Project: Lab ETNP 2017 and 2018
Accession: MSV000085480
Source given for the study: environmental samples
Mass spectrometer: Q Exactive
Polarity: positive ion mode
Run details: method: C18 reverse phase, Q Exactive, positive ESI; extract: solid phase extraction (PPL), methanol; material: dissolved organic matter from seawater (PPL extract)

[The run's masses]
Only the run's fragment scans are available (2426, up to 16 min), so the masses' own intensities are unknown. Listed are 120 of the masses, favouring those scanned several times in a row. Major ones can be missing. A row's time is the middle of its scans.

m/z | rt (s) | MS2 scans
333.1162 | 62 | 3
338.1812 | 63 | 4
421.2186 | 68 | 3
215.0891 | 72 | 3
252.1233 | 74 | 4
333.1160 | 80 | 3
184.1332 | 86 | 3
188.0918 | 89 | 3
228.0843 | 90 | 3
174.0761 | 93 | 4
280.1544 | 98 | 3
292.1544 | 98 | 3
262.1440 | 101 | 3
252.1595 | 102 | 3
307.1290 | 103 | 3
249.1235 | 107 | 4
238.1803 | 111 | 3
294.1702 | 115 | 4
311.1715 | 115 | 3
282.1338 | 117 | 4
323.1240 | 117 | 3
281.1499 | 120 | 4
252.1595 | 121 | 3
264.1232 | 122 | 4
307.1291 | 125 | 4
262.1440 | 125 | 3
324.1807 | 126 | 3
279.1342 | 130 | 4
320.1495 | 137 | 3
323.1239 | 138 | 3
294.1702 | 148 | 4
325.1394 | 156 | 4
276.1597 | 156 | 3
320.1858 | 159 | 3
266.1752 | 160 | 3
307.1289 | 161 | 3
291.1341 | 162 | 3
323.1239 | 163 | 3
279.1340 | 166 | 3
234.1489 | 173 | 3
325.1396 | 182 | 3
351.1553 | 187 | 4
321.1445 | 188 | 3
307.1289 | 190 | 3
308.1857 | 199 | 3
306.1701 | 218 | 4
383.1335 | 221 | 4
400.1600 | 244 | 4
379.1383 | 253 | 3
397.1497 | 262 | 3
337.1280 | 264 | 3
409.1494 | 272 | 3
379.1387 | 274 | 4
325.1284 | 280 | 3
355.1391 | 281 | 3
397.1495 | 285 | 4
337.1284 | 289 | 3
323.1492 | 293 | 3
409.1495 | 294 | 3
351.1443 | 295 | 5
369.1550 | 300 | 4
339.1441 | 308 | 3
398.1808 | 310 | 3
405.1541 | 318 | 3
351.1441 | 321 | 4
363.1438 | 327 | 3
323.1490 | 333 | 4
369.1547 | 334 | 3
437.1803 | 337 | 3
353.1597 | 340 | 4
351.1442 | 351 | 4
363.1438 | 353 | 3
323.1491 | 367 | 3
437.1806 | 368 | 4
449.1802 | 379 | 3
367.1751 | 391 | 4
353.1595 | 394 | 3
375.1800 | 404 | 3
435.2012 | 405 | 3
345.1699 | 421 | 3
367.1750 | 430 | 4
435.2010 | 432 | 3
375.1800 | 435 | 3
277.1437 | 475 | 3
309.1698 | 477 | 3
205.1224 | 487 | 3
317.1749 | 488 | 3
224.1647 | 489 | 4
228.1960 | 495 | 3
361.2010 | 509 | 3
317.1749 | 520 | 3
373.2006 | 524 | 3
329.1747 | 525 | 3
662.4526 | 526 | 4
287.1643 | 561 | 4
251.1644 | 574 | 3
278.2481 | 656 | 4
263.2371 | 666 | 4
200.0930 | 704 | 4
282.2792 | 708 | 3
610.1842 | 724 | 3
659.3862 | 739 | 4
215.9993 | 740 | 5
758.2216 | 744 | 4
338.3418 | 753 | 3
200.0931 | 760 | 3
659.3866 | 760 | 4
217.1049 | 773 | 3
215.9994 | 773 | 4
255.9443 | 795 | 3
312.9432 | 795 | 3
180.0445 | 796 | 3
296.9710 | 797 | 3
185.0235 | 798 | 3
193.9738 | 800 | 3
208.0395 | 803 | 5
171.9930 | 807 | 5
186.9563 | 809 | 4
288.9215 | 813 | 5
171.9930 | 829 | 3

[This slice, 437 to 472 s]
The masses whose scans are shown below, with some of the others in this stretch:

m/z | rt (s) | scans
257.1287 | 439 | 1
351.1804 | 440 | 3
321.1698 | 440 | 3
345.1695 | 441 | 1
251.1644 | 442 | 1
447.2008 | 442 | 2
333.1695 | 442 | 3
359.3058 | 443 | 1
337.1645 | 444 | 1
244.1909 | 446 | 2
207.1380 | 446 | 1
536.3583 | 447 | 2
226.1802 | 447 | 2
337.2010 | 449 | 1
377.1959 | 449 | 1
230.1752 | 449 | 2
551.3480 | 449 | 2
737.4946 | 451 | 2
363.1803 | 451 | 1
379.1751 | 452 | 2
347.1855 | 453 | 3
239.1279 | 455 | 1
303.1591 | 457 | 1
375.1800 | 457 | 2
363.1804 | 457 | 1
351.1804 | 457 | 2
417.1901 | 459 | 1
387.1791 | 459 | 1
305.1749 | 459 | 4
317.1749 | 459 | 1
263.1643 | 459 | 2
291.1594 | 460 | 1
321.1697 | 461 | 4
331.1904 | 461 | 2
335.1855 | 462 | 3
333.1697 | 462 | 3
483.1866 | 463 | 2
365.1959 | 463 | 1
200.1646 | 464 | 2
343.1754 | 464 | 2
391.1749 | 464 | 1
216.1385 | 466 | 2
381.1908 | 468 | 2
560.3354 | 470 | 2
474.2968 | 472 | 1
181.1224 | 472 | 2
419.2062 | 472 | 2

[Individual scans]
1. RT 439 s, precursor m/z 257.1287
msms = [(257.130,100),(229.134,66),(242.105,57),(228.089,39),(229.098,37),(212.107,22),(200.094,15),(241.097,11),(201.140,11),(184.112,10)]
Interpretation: The ion is C15H17N2O2+.
Assigned peaks:
257.130 C15H17N2O2+ (precursor)
242.105 C14H14N2O2+•
241.097 C14H13N2O2+ (loss of CH4)
229.134 C14H17N2O+ (loss of CO)
228.089 C13H12N2O2+•
212.107 C14H14NO+ (loss of CH3NO)
201.140 C13H17N2+ (loss of C2O2)
200.094 C12H12N2O+•
184.112 C13H14N+ (loss of C2H3NO2)

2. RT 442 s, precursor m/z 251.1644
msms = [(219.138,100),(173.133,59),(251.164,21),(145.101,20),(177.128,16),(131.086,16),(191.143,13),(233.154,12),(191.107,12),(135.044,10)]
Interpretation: Likely formula C15H22O3 ([M+H]+, ion C15H23O3+).
Assigned peaks:
251.164 C15H23O3+ (precursor)
233.154 C15H21O2+ (loss of H2O)
219.138 C14H19O2+ (loss of CH4O)
191.143 C13H19O+ (loss of C2H4O2)
191.107 C12H15O2+ (loss of C3H8O)
177.128 C12H17O+ (loss of C3H6O2)
173.133 C13H17+ (loss of C2H6O3)
135.044 C8H7O2+ (loss of C7H16O)
131.086 C10H11+ (loss of C5H12O3)

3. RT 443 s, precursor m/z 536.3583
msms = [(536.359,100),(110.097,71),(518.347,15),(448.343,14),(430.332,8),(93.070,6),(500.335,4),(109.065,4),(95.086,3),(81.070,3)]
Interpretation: The ion is C30H50NO7+.
Assigned peaks:
536.359 C30H50NO7+ (precursor)
518.347 C30H48NO6+ (loss of H2O)
448.343 C27H46NO4+ (loss of C3H4O3)
430.332 C27H44NO3+ (loss of C3H6O4)
110.097 C7H12N+
109.065 C7H9O+
93.070 C7H9+

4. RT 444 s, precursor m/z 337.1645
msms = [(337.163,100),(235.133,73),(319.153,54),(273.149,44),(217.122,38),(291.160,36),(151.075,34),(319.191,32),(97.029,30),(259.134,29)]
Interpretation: The ion is C18H25O6+.
Assigned peaks:
337.163 C18H25O6+ (precursor)
319.153 C18H23O5+ (loss of H2O)
291.160 C17H23O4+ (loss of CH2O2)
273.149 C17H21O3+ (loss of CH2O2 + H2O)
259.134 C16H19O3+ (loss of C2H6O3)
235.133 C14H19O3+ (loss of C4H6O3)
217.122 C14H17O2+ (loss of C4H8O4)
151.075 C9H11O2+ (loss of C9H14O4)
97.029 C5H5O2+

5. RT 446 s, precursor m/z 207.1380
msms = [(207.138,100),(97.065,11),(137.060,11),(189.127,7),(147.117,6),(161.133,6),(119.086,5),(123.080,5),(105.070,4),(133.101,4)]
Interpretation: The ion is C13H19O2+.
Assigned peaks:
207.138 C13H19O2+ (precursor)
189.127 C13H17O+ (loss of H2O)
161.133 C12H17+ (loss of CH2O2)
147.117 C11H15+ (loss of C2H4O2)
137.060 C8H9O2+ (loss of C5H10)
133.101 C10H13+ (loss of C3H6O2)
123.080 C8H11O+ (loss of C5H8O)
119.086 C9H11+ (loss of C4H8O2)
105.070 C8H9+ (loss of C5H10O2)
97.065 C6H9O+ (loss of C7H10O)

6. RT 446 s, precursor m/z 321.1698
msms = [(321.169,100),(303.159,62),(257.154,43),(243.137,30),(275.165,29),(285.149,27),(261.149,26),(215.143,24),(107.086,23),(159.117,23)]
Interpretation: Likely formula C18H24O5 ([M+H]+, ion C18H25O5+).
Assigned peaks:
321.169 C18H25O5+ (precursor)
303.159 C18H23O4+ (loss of H2O)
285.149 C18H21O3+ (loss of 2 H2O)
275.165 C17H23O3+ (loss of CH2O2)
261.149 C16H21O3+ (loss of C2H4O2)
257.154 C17H21O2+ (loss of CH2O2 + H2O)
243.137 C16H19O2+ (loss of C2H6O3)
215.143 C15H19O+ (loss of C3H6O4)
159.117 C12H15+ (loss of C6H10O5)
107.086 C8H11+

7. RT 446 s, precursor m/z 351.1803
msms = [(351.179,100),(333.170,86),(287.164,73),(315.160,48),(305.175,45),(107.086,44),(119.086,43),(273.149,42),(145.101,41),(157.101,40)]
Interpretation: Likely formula C19H26O6 ([M+H]+, ion C19H27O6+).
Assigned peaks:
351.179 C19H27O6+ (precursor)
333.170 C19H25O5+ (loss of H2O)
315.160 C19H23O4+ (loss of 2 H2O)
305.175 C18H25O4+ (loss of CH2O2)
287.164 C18H23O3+ (loss of CH2O2 + H2O)
273.149 C17H21O3+ (loss of C2H6O3)
157.101 C12H13+ (loss of C7H14O6)
119.086 C9H11+
107.086 C8H11+

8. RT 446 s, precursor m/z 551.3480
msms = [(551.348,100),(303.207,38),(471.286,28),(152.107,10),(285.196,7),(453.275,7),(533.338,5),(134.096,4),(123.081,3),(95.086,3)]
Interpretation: The ion is C33H47N2O5+.
Assigned peaks:
551.348 C33H47N2O5+ (precursor)
533.338 C33H45N2O4+ (loss of H2O)
471.286 C27H39N2O5+ (loss of C6H8)
453.275 C27H37N2O4+ (loss of C6H10O)
303.207 C18H27N2O2+
285.196 C18H25N2O+
152.107 C9H14NO+
134.096 C9H12N+
123.081 C8H11O+
95.086 C7H11+

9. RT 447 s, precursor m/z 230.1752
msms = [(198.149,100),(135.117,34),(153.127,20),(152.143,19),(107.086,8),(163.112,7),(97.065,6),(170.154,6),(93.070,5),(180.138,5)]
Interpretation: Likely formula C12H23NO3 ([M+H]+, ion C12H24NO3+). Class: Fatty Acyls.
Assigned peaks:
198.149 C11H20NO2+ (loss of CH4O)
180.138 C11H18NO+
170.154 C10H20NO+ (loss of C2H4O2)
163.112 C11H15O+
153.127 C10H17O+ (loss of C2H7NO2)
152.143 C10H18N+ (loss of C2H6O3)
135.117 C10H15+
107.086 C8H11+
97.065 C6H9O+ (loss of C6H15NO2)
93.070 C7H9+

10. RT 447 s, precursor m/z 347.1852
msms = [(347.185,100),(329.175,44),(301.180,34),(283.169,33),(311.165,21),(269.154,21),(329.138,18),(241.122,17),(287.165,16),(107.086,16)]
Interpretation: The ion is C20H27O5+.
Assigned peaks:
347.185 C20H27O5+ (precursor)
329.175 C20H25O4+ (loss of H2O)
311.165 C20H23O3+ (loss of 2 H2O)
301.180 C19H25O3+ (loss of CH2O2)
287.165 C18H23O3+ (loss of C2H4O2)
283.169 C19H23O2+ (loss of CH2O2 + H2O)
269.154 C18H21O2+ (loss of C2H6O3)
241.122 C16H17O2+ (loss of C4H10O3)
107.086 C8H11+

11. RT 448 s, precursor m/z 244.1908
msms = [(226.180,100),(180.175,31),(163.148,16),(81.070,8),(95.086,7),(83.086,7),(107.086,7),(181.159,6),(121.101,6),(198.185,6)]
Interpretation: Likely formula C13H25NO3 ([M+H]+, ion C13H26NO3+).
Assigned peaks:
226.180 C13H24NO2+ (loss of H2O)
198.185 C12H24NO+ (loss of CH2O2)
181.159 C12H21O+ (loss of CH5NO2)
180.175 C12H22N+ (loss of CH2O2 + H2O)
163.148 C12H19+
121.101 C9H13+
107.086 C8H11+
95.086 C7H11+ (loss of C6H15NO3)
83.086 C6H11+ (loss of C7H15NO3)
81.070 C6H9+ (loss of C7H17NO3)
Ranked candidates for C13H25NO3 [M+H]+:
13-amino-13-oxotridecanoic acid, NC(=O)CCCCCCCCCCCC(=O)O (in silico) (0.21)
other (0.79)

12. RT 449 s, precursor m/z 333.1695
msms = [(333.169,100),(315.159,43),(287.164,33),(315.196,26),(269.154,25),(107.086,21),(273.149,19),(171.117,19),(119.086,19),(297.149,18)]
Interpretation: The ion is C19H25O5+.
Assigned peaks:
333.169 C19H25O5+ (precursor)
315.159 C19H23O4+ (loss of H2O)
297.149 C19H21O3+ (loss of 2 H2O)
287.164 C18H23O3+ (loss of CH2O2)
273.149 C17H21O3+ (loss of C2H4O2)
269.154 C18H21O2+ (loss of CH2O2 + H2O)
171.117 C13H15+ (loss of C6H10O5)
119.086 C9H11+
107.086 C8H11+

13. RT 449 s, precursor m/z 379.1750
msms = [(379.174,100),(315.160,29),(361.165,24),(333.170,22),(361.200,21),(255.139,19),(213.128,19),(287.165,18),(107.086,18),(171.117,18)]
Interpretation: Likely formula C20H26O7 ([M+H]+, ion C20H27O7+).
Assigned peaks:
379.174 C20H27O7+ (precursor)
361.165 C20H25O6+ (loss of H2O)
333.170 C19H25O5+ (loss of CH2O2)
315.160 C19H23O4+ (loss of CH2O2 + H2O)
287.165 C18H23O3+ (loss of C2H4O4)
255.139 C17H19O2+ (loss of C3H8O5)
213.128 C15H17O+ (loss of C5H10O6)
171.117 C13H15+
107.086 C8H11+

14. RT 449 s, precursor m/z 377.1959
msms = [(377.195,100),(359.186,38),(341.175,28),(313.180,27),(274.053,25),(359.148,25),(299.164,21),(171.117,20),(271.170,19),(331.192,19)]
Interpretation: Likely formula C21H28O6 ([M+H]+, ion C21H29O6+).
Assigned peaks:
377.195 C21H29O6+ (precursor)
359.186 C21H27O5+ (loss of H2O)
341.175 C21H25O4+ (loss of 2 H2O)
331.192 C20H27O4+ (loss of CH2O2)
313.180 C20H25O3+ (loss of CH2O2 + H2O)
299.164 C19H23O3+ (loss of C2H6O3)
271.170 C18H23O2+ (loss of C3H6O4)
171.117 C13H15+

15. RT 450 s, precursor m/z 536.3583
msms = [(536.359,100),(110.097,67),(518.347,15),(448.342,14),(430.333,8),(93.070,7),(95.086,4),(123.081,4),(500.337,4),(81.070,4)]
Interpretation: The ion is C30H50NO7+.
Assigned peaks:
536.359 C30H50NO7+ (precursor)
518.347 C30H48NO6+ (loss of H2O)
500.337 C30H46NO5+ (loss of 2 H2O)
448.342 C27H46NO4+ (loss of C3H4O3)
430.333 C27H44NO3+ (loss of C3H6O4)
123.081 C8H11O+
110.097 C7H12N+
95.086 C7H11+
93.070 C7H9+
81.070 C6H9+

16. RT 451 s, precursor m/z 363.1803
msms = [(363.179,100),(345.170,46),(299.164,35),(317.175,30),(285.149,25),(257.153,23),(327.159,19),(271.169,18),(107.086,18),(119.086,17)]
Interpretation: Likely formula C20H26O6 ([M+H]+, ion C20H27O6+).
Assigned peaks:
363.179 C20H27O6+ (precursor)
345.170 C20H25O5+ (loss of H2O)
327.159 C20H23O4+ (loss of 2 H2O)
317.175 C19H25O4+ (loss of CH2O2)
299.164 C19H23O3+ (loss of CH2O2 + H2O)
285.149 C18H21O3+ (loss of C2H6O3)
271.169 C18H23O2+ (loss of C2H4O4)
257.153 C17H21O2+ (loss of C3H6O4)
119.086 C9H11+
107.086 C8H11+

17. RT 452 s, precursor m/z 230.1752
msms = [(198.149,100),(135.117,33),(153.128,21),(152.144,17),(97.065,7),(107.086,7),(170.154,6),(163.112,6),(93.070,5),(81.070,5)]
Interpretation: Likely formula C12H23NO3 ([M+H]+, ion C12H24NO3+). Class: Fatty Acyls.
Assigned peaks:
198.149 C11H20NO2+ (loss of CH4O)
170.154 C10H20NO+ (loss of C2H4O2)
163.112 C11H15O+
153.128 C10H17O+ (loss of C2H7NO2)
152.144 C10H18N+ (loss of C2H6O3)
135.117 C10H15+
107.086 C8H11+
97.065 C6H9O+ (loss of C6H15NO2)
93.070 C7H9+
81.070 C6H9+ (loss of C6H15NO3)

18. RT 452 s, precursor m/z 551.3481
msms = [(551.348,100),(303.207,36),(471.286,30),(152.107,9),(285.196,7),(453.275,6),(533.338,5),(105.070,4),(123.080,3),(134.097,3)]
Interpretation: The ion is C33H47N2O5+.
Assigned peaks:
551.348 C33H47N2O5+ (precursor)
533.338 C33H45N2O4+ (loss of H2O)
471.286 C27H39N2O5+ (loss of C6H8)
453.275 C27H37N2O4+ (loss of C6H10O)
303.207 C18H27N2O2+
285.196 C18H25N2O+
152.107 C9H14NO+
134.097 C9H12N+
123.080 C8H11O+
105.070 C8H9+

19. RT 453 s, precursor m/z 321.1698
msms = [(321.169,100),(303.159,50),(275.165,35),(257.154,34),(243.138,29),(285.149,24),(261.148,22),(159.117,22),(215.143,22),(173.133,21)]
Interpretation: Likely formula C18H24O5 ([M+H]+, ion C18H25O5+).
Assigned peaks:
321.169 C18H25O5+ (precursor)
303.159 C18H23O4+ (loss of H2O)
285.149 C18H21O3+ (loss of 2 H2O)
275.165 C17H23O3+ (loss of CH2O2)
261.148 C16H21O3+ (loss of C2H4O2)
257.154 C17H21O2+ (loss of CH2O2 + H2O)
243.138 C16H19O2+ (loss of C2H6O3)
215.143 C15H19O+ (loss of C3H6O4)
173.133 C13H17+ (loss of C5H8O5)
159.117 C12H15+ (loss of C6H10O5)

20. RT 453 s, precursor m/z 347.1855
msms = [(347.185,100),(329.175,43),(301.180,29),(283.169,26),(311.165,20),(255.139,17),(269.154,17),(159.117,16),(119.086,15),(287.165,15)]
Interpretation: The ion is C20H27O5+.
Assigned peaks:
347.185 C20H27O5+ (precursor)
329.175 C20H25O4+ (loss of H2O)
311.165 C20H23O3+ (loss of 2 H2O)
301.180 C19H25O3+ (loss of CH2O2)
287.165 C18H23O3+ (loss of C2H4O2)
283.169 C19H23O2+ (loss of CH2O2 + H2O)
269.154 C18H21O2+ (loss of C2H6O3)
255.139 C17H19O2+ (loss of C3H8O3)
159.117 C12H15+ (loss of C8H12O5)
119.086 C9H11+

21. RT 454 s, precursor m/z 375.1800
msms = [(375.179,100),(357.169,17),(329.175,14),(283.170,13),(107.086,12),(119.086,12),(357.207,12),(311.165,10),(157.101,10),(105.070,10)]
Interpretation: The ion is C21H27O6+.
Assigned peaks:
375.179 C21H27O6+ (precursor)
357.169 C21H25O5+ (loss of H2O)
329.175 C20H25O4+ (loss of CH2O2)
311.165 C20H23O3+ (loss of CH2O2 + H2O)
283.170 C19H23O2+ (loss of C2H4O4)
157.101 C12H13+
119.086 C9H11+
107.086 C8H11+
105.070 C8H9+

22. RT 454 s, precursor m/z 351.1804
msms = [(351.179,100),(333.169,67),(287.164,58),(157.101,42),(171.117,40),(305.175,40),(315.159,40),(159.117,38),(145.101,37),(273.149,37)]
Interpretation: Likely formula C19H26O6 ([M+H]+, ion C19H27O6+).
Assigned peaks:
351.179 C19H27O6+ (precursor)
333.169 C19H25O5+ (loss of H2O)
315.159 C19H23O4+ (loss of 2 H2O)
305.175 C18H25O4+ (loss of CH2O2)
287.164 C18H23O3+ (loss of CH2O2 + H2O)
273.149 C17H21O3+ (loss of C2H6O3)
171.117 C13H15+ (loss of C6H12O6)
159.117 C12H15+ (loss of C7H12O6)
157.101 C12H13+ (loss of C7H14O6)

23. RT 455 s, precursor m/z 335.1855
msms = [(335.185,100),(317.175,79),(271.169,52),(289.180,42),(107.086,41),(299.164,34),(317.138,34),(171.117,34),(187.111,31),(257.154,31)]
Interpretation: The ion is C19H27O5+.
Assigned peaks:
335.185 C19H27O5+ (precursor)
317.175 C19H25O4+ (loss of H2O)
299.164 C19H23O3+ (loss of 2 H2O)
289.180 C18H25O3+ (loss of CH2O2)
271.169 C18H23O2+ (loss of CH2O2 + H2O)
257.154 C17H21O2+ (loss of C2H6O3)
187.111 C13H15O+ (loss of C6H12O4)
171.117 C13H15+ (loss of C6H12O5)
107.086 C8H11+

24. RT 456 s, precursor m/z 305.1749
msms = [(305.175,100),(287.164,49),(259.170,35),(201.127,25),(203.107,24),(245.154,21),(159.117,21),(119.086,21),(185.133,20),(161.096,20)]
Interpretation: The ion is C18H25O4+.
Assigned peaks:
305.175 C18H25O4+ (precursor)
287.164 C18H23O3+ (loss of H2O)
259.170 C17H23O2+ (loss of CH2O2)
245.154 C16H21O2+ (loss of C2H4O2)
203.107 C13H15O2+ (loss of C5H10O2)
201.127 C14H17O+ (loss of C4H8O3)
185.133 C14H17+ (loss of C4H8O4)
161.096 C11H13O+ (loss of C7H12O3)
159.117 C12H15+ (loss of C6H10O4)
119.086 C9H11+ (loss of C9H14O4)

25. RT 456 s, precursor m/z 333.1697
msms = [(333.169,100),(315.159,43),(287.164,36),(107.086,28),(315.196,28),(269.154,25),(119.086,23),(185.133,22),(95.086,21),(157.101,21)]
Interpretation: The ion is C19H25O5+.
Assigned peaks:
333.169 C19H25O5+ (precursor)
315.159 C19H23O4+ (loss of H2O)
287.164 C18H23O3+ (loss of CH2O2)
269.154 C18H21O2+ (loss of CH2O2 + H2O)
185.133 C14H17+ (loss of C5H8O5)
157.101 C12H13+ (loss of C7H12O5)
119.086 C9H11+
107.086 C8H11+
95.086 C7H11+

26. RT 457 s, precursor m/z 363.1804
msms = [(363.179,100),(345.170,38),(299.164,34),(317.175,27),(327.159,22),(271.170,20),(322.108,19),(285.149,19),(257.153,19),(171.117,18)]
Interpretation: Likely formula C20H26O6 ([M+H]+, ion C20H27O6+).
Assigned peaks:
363.179 C20H27O6+ (precursor)
345.170 C20H25O5+ (loss of H2O)
327.159 C20H23O4+ (loss of 2 H2O)
317.175 C19H25O4+ (loss of CH2O2)
299.164 C19H23O3+ (loss of CH2O2 + H2O)
285.149 C18H21O3+ (loss of C2H6O3)
271.170 C18H23O2+ (loss of C2H4O4)
257.153 C17H21O2+ (loss of C3H6O4)
171.117 C13H15+ (loss of C7H12O6)

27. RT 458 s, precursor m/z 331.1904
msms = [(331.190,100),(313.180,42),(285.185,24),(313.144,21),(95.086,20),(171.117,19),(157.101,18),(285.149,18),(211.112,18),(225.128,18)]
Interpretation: The ion is C20H27O4+.
Assigned peaks:
331.190 C20H27O4+ (precursor)
313.180 C20H25O3+ (loss of H2O)
285.185 C19H25O2+ (loss of CH2O2)
285.149 C18H21O3+ (loss of C2H6O)
225.128 C16H17O+ (loss of C4H10O3)
211.112 C15H15O+ (loss of C5H12O3)
171.117 C13H15+ (loss of C7H12O4)
157.101 C12H13+ (loss of C8H14O4)
95.086 C7H11+

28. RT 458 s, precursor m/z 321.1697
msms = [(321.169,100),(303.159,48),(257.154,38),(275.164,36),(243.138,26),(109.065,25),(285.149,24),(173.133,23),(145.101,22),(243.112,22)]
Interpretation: Likely formula C18H24O5 ([M+H]+, ion C18H25O5+).
Assigned peaks:
321.169 C18H25O5+ (precursor)
303.159 C18H23O4+ (loss of H2O)
285.149 C18H21O3+ (loss of 2 H2O)
275.164 C17H23O3+ (loss of CH2O2)
257.154 C17H21O2+ (loss of CH2O2 + H2O)
243.138 C16H19O2+ (loss of C2H6O3)
173.133 C13H17+ (loss of C5H8O5)
109.065 C7H9O+

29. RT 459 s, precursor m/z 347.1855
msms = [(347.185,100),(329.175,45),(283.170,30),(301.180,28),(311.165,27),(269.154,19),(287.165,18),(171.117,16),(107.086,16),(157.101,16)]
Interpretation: The ion is C20H27O5+.
Assigned peaks:
347.185 C20H27O5+ (precursor)
329.175 C20H25O4+ (loss of H2O)
311.165 C20H23O3+ (loss of 2 H2O)
301.180 C19H25O3+ (loss of CH2O2)
287.165 C18H23O3+ (loss of C2H4O2)
283.170 C19H23O2+ (loss of CH2O2 + H2O)
269.154 C18H21O2+ (loss of C2H6O3)
171.117 C13H15+ (loss of C7H12O5)
157.101 C12H13+ (loss of C8H14O5)
107.086 C8H11+

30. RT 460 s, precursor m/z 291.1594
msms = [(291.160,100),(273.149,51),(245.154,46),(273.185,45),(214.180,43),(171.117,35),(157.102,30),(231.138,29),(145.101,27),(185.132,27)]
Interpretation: The ion is C17H23O4+.
Assigned peaks:
291.160 C17H23O4+ (precursor)
273.149 C17H21O3+ (loss of H2O)
245.154 C16H21O2+ (loss of CH2O2)
231.138 C15H19O2+ (loss of C2H4O2)
185.132 C14H17+ (loss of C3H6O4)
171.117 C13H15+ (loss of C4H8O4)
157.102 C12H13+ (loss of C5H10O4)

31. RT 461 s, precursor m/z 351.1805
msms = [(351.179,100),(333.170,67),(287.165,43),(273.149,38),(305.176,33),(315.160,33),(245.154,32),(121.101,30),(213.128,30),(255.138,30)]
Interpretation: Likely formula C19H26O6 ([M+H]+, ion C19H27O6+).
Assigned peaks:
351.179 C19H27O6+ (precursor)
333.170 C19H25O5+ (loss of H2O)
315.160 C19H23O4+ (loss of 2 H2O)
305.176 C18H25O4+ (loss of CH2O2)
287.165 C18H23O3+ (loss of CH2O2 + H2O)
273.149 C17H21O3+ (loss of C2H6O3)
255.138 C17H19O2+
245.154 C16H21O2+ (loss of C3H6O4)
213.128 C15H17O+ (loss of C4H10O5)
121.101 C9H13+

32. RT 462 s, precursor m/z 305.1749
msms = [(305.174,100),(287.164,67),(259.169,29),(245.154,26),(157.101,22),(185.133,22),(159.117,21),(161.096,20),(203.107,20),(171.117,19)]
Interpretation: The ion is C18H25O4+.
Assigned peaks:
305.174 C18H25O4+ (precursor)
287.164 C18H23O3+ (loss of H2O)
259.169 C17H23O2+ (loss of CH2O2)
245.154 C16H21O2+ (loss of C2H4O2)
203.107 C13H15O2+ (loss of C5H10O2)
185.133 C14H17+ (loss of C4H8O4)
171.117 C13H15+ (loss of C5H10O4)
161.096 C11H13O+ (loss of C7H12O3)
159.117 C12H15+ (loss of C6H10O4)
157.101 C12H13+ (loss of C6H12O4)

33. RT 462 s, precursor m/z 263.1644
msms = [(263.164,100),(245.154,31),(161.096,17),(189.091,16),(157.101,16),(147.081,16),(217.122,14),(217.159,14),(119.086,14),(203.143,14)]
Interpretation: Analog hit: parthenolide | C=C1C(=O)OC2C1CCC(C)=CCCC1(C)OC21 | [M+H]+ | delta +14.0157 | +CH2. (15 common, 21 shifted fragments) So [M+H]+ of C16H22O3. Probably one more CH2 (methylated form or homolog); the site is not known. The formula is firmer than the structure.
Assigned peaks:
263.164 C16H23O3+ (precursor)
245.154 C16H21O2+ (loss of H2O)
217.159 C15H21O+ (loss of CH2O2)
217.122 C14H17O2+ (loss of C2H6O)
203.143 C14H19O+ (loss of C2H4O2)
189.091 C12H13O2+ (loss of C4H10O)
161.096 C11H13O+ (loss of C5H10O2)
157.101 C12H13+ (loss of C4H10O3)
147.081 C10H11O+ (loss of C6H12O2)
119.086 C9H11+ (loss of C7H12O3)

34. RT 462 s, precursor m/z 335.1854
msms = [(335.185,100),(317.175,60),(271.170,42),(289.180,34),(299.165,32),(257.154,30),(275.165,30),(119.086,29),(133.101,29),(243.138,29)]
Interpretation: The ion is C19H27O5+.
Assigned peaks:
335.185 C19H27O5+ (precursor)
317.175 C19H25O4+ (loss of H2O)
299.165 C19H23O3+ (loss of 2 H2O)
289.180 C18H25O3+ (loss of CH2O2)
275.165 C17H23O3+ (loss of C2H4O2)
271.170 C18H23O2+ (loss of CH2O2 + H2O)
257.154 C17H21O2+ (loss of C2H6O3)
243.138 C16H19O2+ (loss of C3H8O3)
133.101 C10H13+
119.086 C9H11+

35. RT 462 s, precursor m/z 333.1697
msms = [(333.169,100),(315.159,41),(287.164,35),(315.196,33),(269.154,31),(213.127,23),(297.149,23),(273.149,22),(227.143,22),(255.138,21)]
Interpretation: The ion is C19H25O5+.
Assigned peaks:
333.169 C19H25O5+ (precursor)
315.159 C19H23O4+ (loss of H2O)
297.149 C19H21O3+ (loss of 2 H2O)
287.164 C18H23O3+ (loss of CH2O2)
273.149 C17H21O3+ (loss of C2H4O2)
269.154 C18H21O2+ (loss of CH2O2 + H2O)
255.138 C17H19O2+ (loss of C2H6O3)
227.143 C16H19O+ (loss of C3H6O4)
213.127 C15H17O+ (loss of C4H8O4)

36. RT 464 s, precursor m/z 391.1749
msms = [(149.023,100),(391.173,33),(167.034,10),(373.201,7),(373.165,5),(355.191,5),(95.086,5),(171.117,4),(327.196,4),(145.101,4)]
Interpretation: Likely formula C21H26O7 ([M+H]+, ion C21H27O7+).
Assigned peaks:
391.173 C21H27O7+ (precursor)
373.165 C21H25O6+ (loss of H2O)
171.117 C13H15+
167.034 C8H7O4+
149.023 C8H5O3+
95.086 C7H11+

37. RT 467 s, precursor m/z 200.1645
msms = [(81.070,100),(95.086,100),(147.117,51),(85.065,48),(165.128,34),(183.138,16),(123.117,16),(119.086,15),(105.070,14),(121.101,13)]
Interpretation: The ion is C11H22NO2+.
Assigned peaks:
183.138 C11H19O2+ (loss of NH3)
165.128 C11H17O+ (loss of H2O + NH3)
147.117 C11H15+ (loss of 2 H2O + NH3)
123.117 C9H15+ (loss of C2H7NO2)
121.101 C9H13+
119.086 C9H11+
105.070 C8H9+
95.086 C7H11+ (loss of C4H11NO2)
85.065 C5H9O+ (loss of C6H13NO)
81.070 C6H9+ (loss of C5H13NO2)

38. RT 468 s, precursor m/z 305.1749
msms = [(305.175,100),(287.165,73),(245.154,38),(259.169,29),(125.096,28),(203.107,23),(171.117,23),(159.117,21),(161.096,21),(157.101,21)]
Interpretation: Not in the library, but it fragments like parthenolide (C=C1C(=O)OC2C1CCC(C)=CCCC1(C)OC21) offset by +56.0262 = +C3H4O. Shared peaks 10, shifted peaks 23. Ion C18H25O4+, neutral C18H24O4. The formula is firmer than the structure.
Assigned peaks:
305.175 C18H25O4+ (precursor)
287.165 C18H23O3+ (loss of H2O)
259.169 C17H23O2+ (loss of CH2O2)
245.154 C16H21O2+ (loss of C2H4O2)
203.107 C13H15O2+ (loss of C5H10O2)
171.117 C13H15+ (loss of C5H10O4)
161.096 C11H13O+ (loss of C7H12O3)
159.117 C12H15+ (loss of C6H10O4)
157.101 C12H13+ (loss of C6H12O4)
125.096 C8H13O+ (loss of C10H12O3)

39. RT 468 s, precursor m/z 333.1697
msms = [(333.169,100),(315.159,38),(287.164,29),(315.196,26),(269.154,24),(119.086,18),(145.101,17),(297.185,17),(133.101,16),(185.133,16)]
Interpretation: The ion is C19H25O5+.
Assigned peaks:
333.169 C19H25O5+ (precursor)
315.159 C19H23O4+ (loss of H2O)
287.164 C18H23O3+ (loss of CH2O2)
269.154 C18H21O2+ (loss of CH2O2 + H2O)
185.133 C14H17+ (loss of C5H8O5)
133.101 C10H13+
119.086 C9H11+

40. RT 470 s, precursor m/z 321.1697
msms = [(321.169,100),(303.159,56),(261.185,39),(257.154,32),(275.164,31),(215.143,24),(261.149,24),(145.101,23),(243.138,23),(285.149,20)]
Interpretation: Likely formula C18H24O5 ([M+H]+, ion C18H25O5+).
Assigned peaks:
321.169 C18H25O5+ (precursor)
303.159 C18H23O4+ (loss of H2O)
285.149 C18H21O3+ (loss of 2 H2O)
275.164 C17H23O3+ (loss of CH2O2)
261.149 C16H21O3+ (loss of C2H4O2)
257.154 C17H21O2+ (loss of CH2O2 + H2O)
243.138 C16H19O2+ (loss of C2H6O3)
215.143 C15H19O+ (loss of C3H6O4)

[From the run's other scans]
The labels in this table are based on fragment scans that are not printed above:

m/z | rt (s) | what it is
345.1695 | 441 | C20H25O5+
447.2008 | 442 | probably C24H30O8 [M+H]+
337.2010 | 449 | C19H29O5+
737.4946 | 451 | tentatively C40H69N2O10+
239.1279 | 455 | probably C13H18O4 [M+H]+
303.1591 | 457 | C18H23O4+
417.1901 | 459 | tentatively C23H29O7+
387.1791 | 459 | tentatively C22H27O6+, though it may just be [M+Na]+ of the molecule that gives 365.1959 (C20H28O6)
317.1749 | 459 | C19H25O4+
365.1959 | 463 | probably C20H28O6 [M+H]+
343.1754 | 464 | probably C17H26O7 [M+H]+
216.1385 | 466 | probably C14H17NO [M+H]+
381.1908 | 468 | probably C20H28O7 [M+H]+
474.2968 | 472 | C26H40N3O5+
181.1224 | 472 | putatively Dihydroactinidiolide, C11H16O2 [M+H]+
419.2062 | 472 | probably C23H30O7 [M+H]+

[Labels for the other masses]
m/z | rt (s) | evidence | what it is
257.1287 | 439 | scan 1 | C15H17N2O2+
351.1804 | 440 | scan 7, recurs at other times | probably C19H26O6 [M+H]+ (perhaps background, or a peak's tail)
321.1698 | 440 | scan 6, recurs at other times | probably C18H24O5 [M+H]+ (perhaps background, or a peak's tail)
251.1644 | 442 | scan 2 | probably C15H22O3 [M+H]+
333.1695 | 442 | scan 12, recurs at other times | C19H25O5+ (perhaps background, or a peak's tail)
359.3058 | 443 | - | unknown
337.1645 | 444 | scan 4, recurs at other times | C18H25O6+ (perhaps background, or a peak's tail)
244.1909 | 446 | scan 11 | probably C13H25NO3 [M+H]+
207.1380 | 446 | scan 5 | C13H19O2+
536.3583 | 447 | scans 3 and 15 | C30H50NO7+
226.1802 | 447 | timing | probably [M+H-H2O]+ of the molecule that gives 244.1909 (C13H25NO3)
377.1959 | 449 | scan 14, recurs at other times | probably C21H28O6 [M+H]+ (perhaps background, or a peak's tail)
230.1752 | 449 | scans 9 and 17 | probably C12H23NO3 [M+H]+
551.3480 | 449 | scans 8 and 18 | C33H47N2O5+
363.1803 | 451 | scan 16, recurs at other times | probably C20H26O6 [M+H]+ (perhaps background, or a peak's tail)
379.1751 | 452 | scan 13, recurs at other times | probably C20H26O7 [M+H]+ (perhaps background, or a peak's tail)
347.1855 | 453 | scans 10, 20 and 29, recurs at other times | C20H27O5+ (perhaps background, or a peak's tail)
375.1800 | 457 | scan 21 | C21H27O6+
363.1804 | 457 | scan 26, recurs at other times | probably C20H26O6 [M+H]+ (perhaps background, or a peak's tail)
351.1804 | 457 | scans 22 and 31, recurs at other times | probably C19H26O6 [M+H]+ (perhaps background, or a peak's tail)
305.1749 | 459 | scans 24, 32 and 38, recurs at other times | C18H25O4+ (perhaps background, or a peak's tail)
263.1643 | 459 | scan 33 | probably C16H22O3 [M+H]+
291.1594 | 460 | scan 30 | C17H23O4+
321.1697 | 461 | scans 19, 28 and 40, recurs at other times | probably C18H24O5 [M+H]+ (perhaps background, or a peak's tail)
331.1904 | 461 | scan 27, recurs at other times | C20H27O4+ (perhaps background, or a peak's tail)
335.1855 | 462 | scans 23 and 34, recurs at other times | C19H27O5+ (perhaps background, or a peak's tail)
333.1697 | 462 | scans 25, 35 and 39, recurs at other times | C19H25O5+ (perhaps background, or a peak's tail)
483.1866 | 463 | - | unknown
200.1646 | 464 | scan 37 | C11H22NO2+
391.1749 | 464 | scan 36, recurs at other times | probably C21H26O7 [M+H]+ (perhaps background, or a peak's tail)
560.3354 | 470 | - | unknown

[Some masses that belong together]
- At 446 s, 2 masses probably come from one molecule, C13H25NO3: 244.1909 [M+H]+ and 226.1802 [M+H-H2O]+.